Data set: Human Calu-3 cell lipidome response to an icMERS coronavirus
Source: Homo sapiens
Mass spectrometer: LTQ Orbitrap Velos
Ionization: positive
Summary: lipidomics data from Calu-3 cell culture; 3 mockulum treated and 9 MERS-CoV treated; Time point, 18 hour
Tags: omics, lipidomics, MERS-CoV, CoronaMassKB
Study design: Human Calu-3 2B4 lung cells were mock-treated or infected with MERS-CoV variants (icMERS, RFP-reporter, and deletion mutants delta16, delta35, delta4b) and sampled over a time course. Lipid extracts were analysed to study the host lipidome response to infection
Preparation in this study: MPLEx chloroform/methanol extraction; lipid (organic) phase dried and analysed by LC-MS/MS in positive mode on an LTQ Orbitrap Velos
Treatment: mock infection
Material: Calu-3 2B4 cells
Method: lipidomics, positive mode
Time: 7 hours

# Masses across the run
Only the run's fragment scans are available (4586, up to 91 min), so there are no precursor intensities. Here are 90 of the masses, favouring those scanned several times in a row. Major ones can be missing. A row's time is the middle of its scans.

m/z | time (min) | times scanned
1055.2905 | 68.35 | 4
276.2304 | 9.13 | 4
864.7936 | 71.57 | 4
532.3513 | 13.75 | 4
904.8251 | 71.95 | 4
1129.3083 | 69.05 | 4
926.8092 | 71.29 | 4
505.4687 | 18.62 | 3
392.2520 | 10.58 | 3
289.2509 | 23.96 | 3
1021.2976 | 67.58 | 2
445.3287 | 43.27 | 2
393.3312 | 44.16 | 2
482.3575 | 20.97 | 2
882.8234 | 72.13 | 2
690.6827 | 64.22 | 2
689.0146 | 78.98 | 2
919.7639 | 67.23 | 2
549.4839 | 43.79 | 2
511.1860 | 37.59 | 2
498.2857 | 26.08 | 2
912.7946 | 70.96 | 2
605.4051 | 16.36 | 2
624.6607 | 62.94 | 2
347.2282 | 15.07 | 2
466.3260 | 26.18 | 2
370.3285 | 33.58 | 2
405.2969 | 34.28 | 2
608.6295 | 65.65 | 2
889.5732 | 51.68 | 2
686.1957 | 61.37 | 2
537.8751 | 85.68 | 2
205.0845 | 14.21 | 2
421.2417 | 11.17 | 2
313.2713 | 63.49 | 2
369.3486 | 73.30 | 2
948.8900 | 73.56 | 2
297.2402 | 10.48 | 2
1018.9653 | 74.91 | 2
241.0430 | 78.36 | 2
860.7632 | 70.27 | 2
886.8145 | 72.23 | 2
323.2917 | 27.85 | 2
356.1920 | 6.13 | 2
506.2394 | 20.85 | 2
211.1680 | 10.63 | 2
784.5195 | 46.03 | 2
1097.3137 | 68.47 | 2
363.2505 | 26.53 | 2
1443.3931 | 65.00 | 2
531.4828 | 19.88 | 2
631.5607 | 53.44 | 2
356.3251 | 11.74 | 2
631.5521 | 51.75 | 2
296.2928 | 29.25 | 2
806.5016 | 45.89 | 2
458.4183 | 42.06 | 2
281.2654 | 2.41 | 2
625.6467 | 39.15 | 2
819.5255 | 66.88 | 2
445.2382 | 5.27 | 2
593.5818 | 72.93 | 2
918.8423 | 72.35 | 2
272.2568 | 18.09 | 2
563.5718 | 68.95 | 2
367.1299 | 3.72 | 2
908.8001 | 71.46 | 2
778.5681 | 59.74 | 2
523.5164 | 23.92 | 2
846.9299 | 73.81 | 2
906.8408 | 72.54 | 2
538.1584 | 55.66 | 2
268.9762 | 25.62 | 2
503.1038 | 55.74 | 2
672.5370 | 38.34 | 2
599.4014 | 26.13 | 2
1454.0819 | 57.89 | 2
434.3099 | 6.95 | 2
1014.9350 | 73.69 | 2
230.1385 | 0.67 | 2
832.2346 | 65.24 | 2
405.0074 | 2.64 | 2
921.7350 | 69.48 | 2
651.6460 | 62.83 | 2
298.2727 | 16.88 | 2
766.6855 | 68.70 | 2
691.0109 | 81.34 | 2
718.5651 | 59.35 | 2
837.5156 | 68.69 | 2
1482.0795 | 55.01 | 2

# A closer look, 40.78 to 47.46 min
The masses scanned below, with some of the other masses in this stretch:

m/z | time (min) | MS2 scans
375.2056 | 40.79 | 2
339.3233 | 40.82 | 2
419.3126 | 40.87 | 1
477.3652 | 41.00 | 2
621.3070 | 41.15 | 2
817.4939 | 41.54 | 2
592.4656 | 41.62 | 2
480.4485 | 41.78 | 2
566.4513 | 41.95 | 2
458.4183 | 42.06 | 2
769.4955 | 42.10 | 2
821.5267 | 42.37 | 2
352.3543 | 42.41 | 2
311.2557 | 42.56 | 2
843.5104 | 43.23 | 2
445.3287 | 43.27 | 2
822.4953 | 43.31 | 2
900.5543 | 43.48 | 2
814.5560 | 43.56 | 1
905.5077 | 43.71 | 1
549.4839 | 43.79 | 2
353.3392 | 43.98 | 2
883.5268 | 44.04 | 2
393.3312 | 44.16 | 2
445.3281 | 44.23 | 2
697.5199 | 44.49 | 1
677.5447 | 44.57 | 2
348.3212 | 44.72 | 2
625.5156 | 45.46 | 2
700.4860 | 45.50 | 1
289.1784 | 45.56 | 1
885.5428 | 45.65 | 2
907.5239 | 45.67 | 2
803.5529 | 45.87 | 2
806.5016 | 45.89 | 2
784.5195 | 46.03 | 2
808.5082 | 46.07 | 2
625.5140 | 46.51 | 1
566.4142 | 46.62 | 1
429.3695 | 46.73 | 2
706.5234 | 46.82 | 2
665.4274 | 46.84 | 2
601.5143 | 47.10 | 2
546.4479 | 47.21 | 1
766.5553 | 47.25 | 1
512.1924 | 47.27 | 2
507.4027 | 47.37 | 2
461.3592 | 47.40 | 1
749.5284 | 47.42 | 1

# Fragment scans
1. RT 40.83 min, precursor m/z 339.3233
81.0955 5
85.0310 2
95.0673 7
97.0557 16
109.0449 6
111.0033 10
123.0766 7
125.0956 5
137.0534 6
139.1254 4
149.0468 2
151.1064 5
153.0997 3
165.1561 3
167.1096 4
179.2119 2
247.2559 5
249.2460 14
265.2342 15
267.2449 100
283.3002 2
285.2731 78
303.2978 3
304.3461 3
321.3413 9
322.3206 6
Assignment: Ion formula C22H43O2+; adduct and structure open. This scan alone may not settle the call. Much of the strong signal is not assigned to this ion.

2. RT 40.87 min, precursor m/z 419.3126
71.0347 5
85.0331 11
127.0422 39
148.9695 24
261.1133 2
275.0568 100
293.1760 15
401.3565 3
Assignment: Tentative composition C26H43O4+. This scan alone may not settle the call. Much of the strong signal is not assigned to this ion.

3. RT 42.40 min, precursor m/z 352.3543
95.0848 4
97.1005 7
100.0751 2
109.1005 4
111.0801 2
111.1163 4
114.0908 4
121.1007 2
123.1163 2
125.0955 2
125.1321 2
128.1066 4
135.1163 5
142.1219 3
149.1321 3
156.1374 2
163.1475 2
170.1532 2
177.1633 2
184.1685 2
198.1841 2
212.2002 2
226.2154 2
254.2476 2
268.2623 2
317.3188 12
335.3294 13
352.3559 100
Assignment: Ion C23H46NO+, likely [M+H]+ of C23H45NO; structure open. Confidence 0.97.
Fragment ions: 95.0848: C7H11+; 97.1005: C7H13+; 100.0751: C5H10NO+; 109.1005: C8H13+; 111.0801: C7H11O+; 111.1163: C8H15+; 114.0908: C6H12NO+; 121.1007: C9H13+; 123.1163: C9H15+; 125.0955: C8H13O+; 125.1321: C9H17+; 128.1066: C7H14NO+; 135.1163: C10H15+; 142.1219: C8H16NO+; 149.1321: C11H17+; 156.1374: C9H18NO+; 163.1475: C12H19+; 170.1532: C10H20NO+; 177.1633: C13H21+; 184.1685: C11H22NO+; 198.1841: C12H24NO+; 212.2002: C13H26NO+; 226.2154: C14H28NO+; 254.2476: C16H32NO+ loss of C7H14; 268.2623: C17H34NO+ loss of C6H12; 317.3188: C23H41+ loss of H2O + NH3; 335.3294: C23H43O+ loss of NH3; 352.3559: C23H46NO+ precursor

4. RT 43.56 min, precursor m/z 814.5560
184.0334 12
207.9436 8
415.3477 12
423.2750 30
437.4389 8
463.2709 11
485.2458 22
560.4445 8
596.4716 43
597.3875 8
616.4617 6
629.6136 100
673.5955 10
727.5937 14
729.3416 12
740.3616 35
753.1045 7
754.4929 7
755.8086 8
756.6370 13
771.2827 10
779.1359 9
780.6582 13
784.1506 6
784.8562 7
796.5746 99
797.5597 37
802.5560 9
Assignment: Tentative composition C44H81NO10P+. This scan alone may not settle the call.

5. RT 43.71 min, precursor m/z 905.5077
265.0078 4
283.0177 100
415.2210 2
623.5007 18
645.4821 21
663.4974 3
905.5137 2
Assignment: [M+Na]+ of PI 38:6, C47H79O13P. Confidence 0.98.
Fragment ions: 283.0177: C6H13NaO9P+; 905.5137: C47H79NaO13P+ precursor

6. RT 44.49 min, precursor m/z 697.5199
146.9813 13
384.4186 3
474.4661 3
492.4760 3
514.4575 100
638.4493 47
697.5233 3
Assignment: [M+Na]+ of SM 32:1;O2, C37H75N2O6P. Confidence 0.97.
Fragment ions: 146.9813: C2H5NaO4P+; 514.4575: C32H61NNaO2+; 638.4493: C34H66NNaO6P+ loss of C3H9N; 697.5233: C37H75N2NaO6P+ precursor

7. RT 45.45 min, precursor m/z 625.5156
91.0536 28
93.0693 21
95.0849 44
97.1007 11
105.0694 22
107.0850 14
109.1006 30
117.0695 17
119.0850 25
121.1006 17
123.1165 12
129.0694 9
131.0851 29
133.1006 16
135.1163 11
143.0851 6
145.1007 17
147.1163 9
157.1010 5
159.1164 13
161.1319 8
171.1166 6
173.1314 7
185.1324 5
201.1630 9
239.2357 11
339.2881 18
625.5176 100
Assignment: Ion C41H69O4+, likely [M+H-H2O]+ of C41H70O5; structure open. Confidence 0.98. Likely class: Glycerolipids.
Fragment ions: 91.0536: C7H7+; 93.0693: C7H9+; 95.0849: C7H11+; 97.1007: C7H13+; 105.0694: C8H9+; 107.0850: C8H11+; 109.1006: C8H13+; 117.0695: C9H9+; 119.0850: C9H11+; 121.1006: C9H13+; 123.1165: C9H15+; 129.0694: C10H9+; 131.0851: C10H11+; 133.1006: C10H13+; 135.1163: C10H15+; 143.0851: C11H11+; 145.1007: C11H13+; 147.1163: C11H15+; 157.1010: C12H13+; 159.1164: C12H15+; 161.1319: C12H17+; 171.1166: C13H15+; 173.1314: C13H17+; 185.1324: C14H17+; 201.1630: C15H21+; 239.2357: C16H31O+; 339.2881: C21H39O3+; 625.5176: C41H69O4+ precursor

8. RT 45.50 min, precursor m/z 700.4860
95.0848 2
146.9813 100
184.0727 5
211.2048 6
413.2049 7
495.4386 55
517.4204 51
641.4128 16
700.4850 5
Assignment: [M+Na]+ of PC 28:0, C36H72NO8P; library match, given at the level the spectrum supports.
Fragment ions: 95.0848: C7H11+; 146.9813: C2H5NaO4P+; 211.2048: C14H27O+; 413.2049: C19H35NaO6P+; 517.4204: C31H58NaO4+; 700.4850: C36H72NNaO8P+ precursor

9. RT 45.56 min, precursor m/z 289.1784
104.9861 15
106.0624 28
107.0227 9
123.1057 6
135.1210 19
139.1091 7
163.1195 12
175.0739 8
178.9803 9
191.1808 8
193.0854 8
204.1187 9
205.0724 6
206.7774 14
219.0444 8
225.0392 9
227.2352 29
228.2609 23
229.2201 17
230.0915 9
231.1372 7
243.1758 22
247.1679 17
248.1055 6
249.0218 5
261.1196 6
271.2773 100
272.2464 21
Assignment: Tentative composition C18H25O3+. This scan alone may not settle the call. Much of the strong signal is not assigned to this ion.

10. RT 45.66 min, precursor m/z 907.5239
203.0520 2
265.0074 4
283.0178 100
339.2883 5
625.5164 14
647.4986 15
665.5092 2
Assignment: Ion C47H81NaO13P+, likely [M+Na]+ of C47H81O13P; structure open. Confidence 0.98. Likely class: Glycerophospholipids.
Fragment ions: 283.0178: C6H13NaO9P+; 339.2883: C21H39O3+

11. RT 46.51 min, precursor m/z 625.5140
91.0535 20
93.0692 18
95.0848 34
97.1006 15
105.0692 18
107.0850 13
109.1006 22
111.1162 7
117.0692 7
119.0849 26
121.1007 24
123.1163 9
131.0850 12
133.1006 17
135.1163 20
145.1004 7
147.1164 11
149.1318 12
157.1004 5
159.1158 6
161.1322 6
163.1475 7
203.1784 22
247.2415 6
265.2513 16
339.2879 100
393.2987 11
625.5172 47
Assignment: Ion C41H69O4+, likely [M+H-H2O]+ of C41H70O5; structure open. Confidence 0.98. Likely class: Glycerolipids.
Fragment ions: 91.0535: C7H7+; 93.0692: C7H9+; 95.0848: C7H11+; 97.1006: C7H13+; 105.0692: C8H9+; 107.0850: C8H11+; 109.1006: C8H13+; 111.1162: C8H15+; 117.0692: C9H9+; 119.0849: C9H11+; 121.1007: C9H13+; 123.1163: C9H15+; 131.0850: C10H11+; 133.1006: C10H13+; 135.1163: C10H15+; 145.1004: C11H13+; 147.1164: C11H15+; 149.1318: C11H17+; 157.1004: C12H13+; 159.1158: C12H15+; 161.1322: C12H17+; 163.1475: C12H19+; 203.1784: C15H23+; 247.2415: C18H31+; 265.2513: C18H33O+; 339.2879: C21H39O3+; 393.2987: C24H41O4+; 625.5172: C41H69O4+ precursor

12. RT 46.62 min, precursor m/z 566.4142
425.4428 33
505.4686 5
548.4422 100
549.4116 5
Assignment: Ion formula C29H61NO7P+; adduct and structure open. This scan alone may not settle the call. Much of the strong signal is not assigned to this ion.

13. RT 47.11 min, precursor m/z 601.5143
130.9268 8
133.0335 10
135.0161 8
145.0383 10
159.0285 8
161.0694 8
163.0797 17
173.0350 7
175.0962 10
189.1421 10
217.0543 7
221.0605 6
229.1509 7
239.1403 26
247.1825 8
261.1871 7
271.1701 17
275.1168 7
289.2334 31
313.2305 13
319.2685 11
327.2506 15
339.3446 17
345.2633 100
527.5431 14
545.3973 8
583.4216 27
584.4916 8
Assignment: Ion formula C39H69O4+; adduct and structure open. This scan alone may not settle the call.

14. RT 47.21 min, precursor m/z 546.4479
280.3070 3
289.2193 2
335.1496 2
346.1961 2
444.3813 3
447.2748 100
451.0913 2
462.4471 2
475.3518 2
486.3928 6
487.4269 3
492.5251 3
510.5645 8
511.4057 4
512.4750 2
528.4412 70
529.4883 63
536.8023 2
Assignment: Tentative composition C34H60NO4+.

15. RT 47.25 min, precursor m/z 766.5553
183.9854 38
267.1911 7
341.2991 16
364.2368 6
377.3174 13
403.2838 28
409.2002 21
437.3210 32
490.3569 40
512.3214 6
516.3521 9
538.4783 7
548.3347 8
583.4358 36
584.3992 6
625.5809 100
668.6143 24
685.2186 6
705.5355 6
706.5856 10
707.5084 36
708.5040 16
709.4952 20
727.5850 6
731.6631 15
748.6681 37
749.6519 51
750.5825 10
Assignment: Tentative composition C40H81NO10P+. This scan alone may not settle the call.

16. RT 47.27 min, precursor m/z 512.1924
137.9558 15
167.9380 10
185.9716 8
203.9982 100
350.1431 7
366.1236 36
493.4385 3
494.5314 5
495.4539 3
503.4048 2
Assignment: [M+H-H2O]+ of C20H35NO15; a weak lead is globo-H, CC(=O)NC1C(O)OC(CO)C(O)C1OC1OC(CO)C(O)C(O)C1OC1OC(C)C(O)C(O)C1O or something close to it. Confidence 0.52. Likely class: Organooxygen compounds. This scan alone may not settle the call.
Fragment ions: 350.1431: C14H24NO9+; 366.1236: C10H24NO13+
Possible structures for C20H35NO15 [M+H-H2O]+ (probability): globo-H, CC(=O)NC1C(O)OC(CO)C(O)C1OC1OC(CO)C(O)C(O)C1OC1OC(C)C(O)C(O)C1O, p=28%; Glycan Le-X Trisaccharide, CC(=O)NC1C(O)OC(CO)C(OC2OC(CO)C(O)C(O)C2O)C1OC1OC(C)C(O)C(O)C1O, p=7%; Glycan Le-A Trisaccharide, CC(=O)NC1C(O)OC(CO)C(OC2OC(C)C(O)C(O)C2O)C1OC1OC(CO)C(O)C(O)C1O, p=5%; other, p=60%

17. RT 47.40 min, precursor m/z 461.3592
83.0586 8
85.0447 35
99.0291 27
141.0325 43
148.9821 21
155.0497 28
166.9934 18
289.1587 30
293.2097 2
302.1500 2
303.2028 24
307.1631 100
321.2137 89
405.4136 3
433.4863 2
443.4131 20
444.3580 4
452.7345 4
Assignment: Ion formula C29H49O4+; adduct and structure open. This scan alone may not settle the call. Much of the strong signal is not assigned to this ion.

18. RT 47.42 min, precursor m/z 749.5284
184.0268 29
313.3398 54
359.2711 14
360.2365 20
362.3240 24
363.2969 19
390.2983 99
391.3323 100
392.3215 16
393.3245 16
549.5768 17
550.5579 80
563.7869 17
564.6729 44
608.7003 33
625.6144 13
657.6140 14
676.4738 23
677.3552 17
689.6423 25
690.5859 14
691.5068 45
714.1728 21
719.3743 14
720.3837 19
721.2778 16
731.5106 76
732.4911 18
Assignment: Tentative composition C40H78O10P+. This scan alone may not settle the call.

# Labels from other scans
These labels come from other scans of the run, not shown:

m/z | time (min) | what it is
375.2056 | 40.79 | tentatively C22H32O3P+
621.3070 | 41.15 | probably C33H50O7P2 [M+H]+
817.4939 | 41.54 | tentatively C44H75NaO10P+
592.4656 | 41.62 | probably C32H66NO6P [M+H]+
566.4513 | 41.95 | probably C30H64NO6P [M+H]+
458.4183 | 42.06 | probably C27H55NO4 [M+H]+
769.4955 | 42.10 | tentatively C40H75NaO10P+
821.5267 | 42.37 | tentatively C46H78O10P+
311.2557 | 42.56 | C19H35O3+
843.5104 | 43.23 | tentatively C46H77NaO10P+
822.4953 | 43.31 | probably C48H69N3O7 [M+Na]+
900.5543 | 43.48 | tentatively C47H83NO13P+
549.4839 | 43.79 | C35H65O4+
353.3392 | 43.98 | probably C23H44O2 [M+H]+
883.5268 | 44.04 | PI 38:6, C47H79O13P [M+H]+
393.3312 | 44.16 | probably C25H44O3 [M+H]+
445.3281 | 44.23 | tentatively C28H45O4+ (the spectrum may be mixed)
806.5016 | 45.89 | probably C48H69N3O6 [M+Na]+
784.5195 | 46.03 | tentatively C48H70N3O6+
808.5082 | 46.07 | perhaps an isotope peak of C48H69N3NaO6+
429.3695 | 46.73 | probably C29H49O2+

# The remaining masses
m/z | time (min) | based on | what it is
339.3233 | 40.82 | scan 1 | probably C22H43O2+ (the spectrum may be mixed)
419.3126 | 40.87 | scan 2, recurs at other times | tentatively C26H43O4+ (the spectrum may be mixed) (perhaps background, or a peak's tail)
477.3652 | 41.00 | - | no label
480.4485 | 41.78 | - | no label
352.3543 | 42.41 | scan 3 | probably C23H45NO [M+H]+
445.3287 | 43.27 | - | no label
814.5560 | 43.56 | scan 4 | tentatively C44H81NO10P+
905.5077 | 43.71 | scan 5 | PI 38:6, C47H79O13P [M+Na]+
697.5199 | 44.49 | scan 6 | SM 32:1;O2, C37H75N2O6P [M+Na]+
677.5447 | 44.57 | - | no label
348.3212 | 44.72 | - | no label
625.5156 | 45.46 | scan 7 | probably C41H70O5 [M+H-H2O]+
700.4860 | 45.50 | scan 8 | putatively PC 28:0, C36H72NO8P [M+Na]+
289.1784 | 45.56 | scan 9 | tentatively C18H25O3+ (the spectrum may be mixed)
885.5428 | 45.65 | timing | probably [M+H]+ of the molecule that gives 907.5239 (C47H81O13P)
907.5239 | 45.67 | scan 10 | probably C47H81O13P [M+Na]+
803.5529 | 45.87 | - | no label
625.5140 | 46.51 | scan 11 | probably C41H70O5 [M+H-H2O]+
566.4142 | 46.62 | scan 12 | probably C29H61NO7P+ (the spectrum may be mixed)
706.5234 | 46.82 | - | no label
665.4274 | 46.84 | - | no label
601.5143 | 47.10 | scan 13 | probably C39H69O4+
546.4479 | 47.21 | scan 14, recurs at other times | tentatively C34H60NO4+ (perhaps background, or a peak's tail)
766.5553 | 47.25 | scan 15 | tentatively C40H81NO10P+
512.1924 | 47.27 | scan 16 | tentatively globo-H or an isomer, C20H35NO15 [M+H-H2O]+
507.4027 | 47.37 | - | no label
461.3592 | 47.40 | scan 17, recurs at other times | probably C29H49O4+ (the spectrum may be mixed) (perhaps background, or a peak's tail)
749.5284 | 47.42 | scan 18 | tentatively C40H78O10P+

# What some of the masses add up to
- At 45.67 min, 2 masses probably come from one molecule, C47H81O13P: 907.5239 [M+Na]+ and 885.5428 [M+H]+.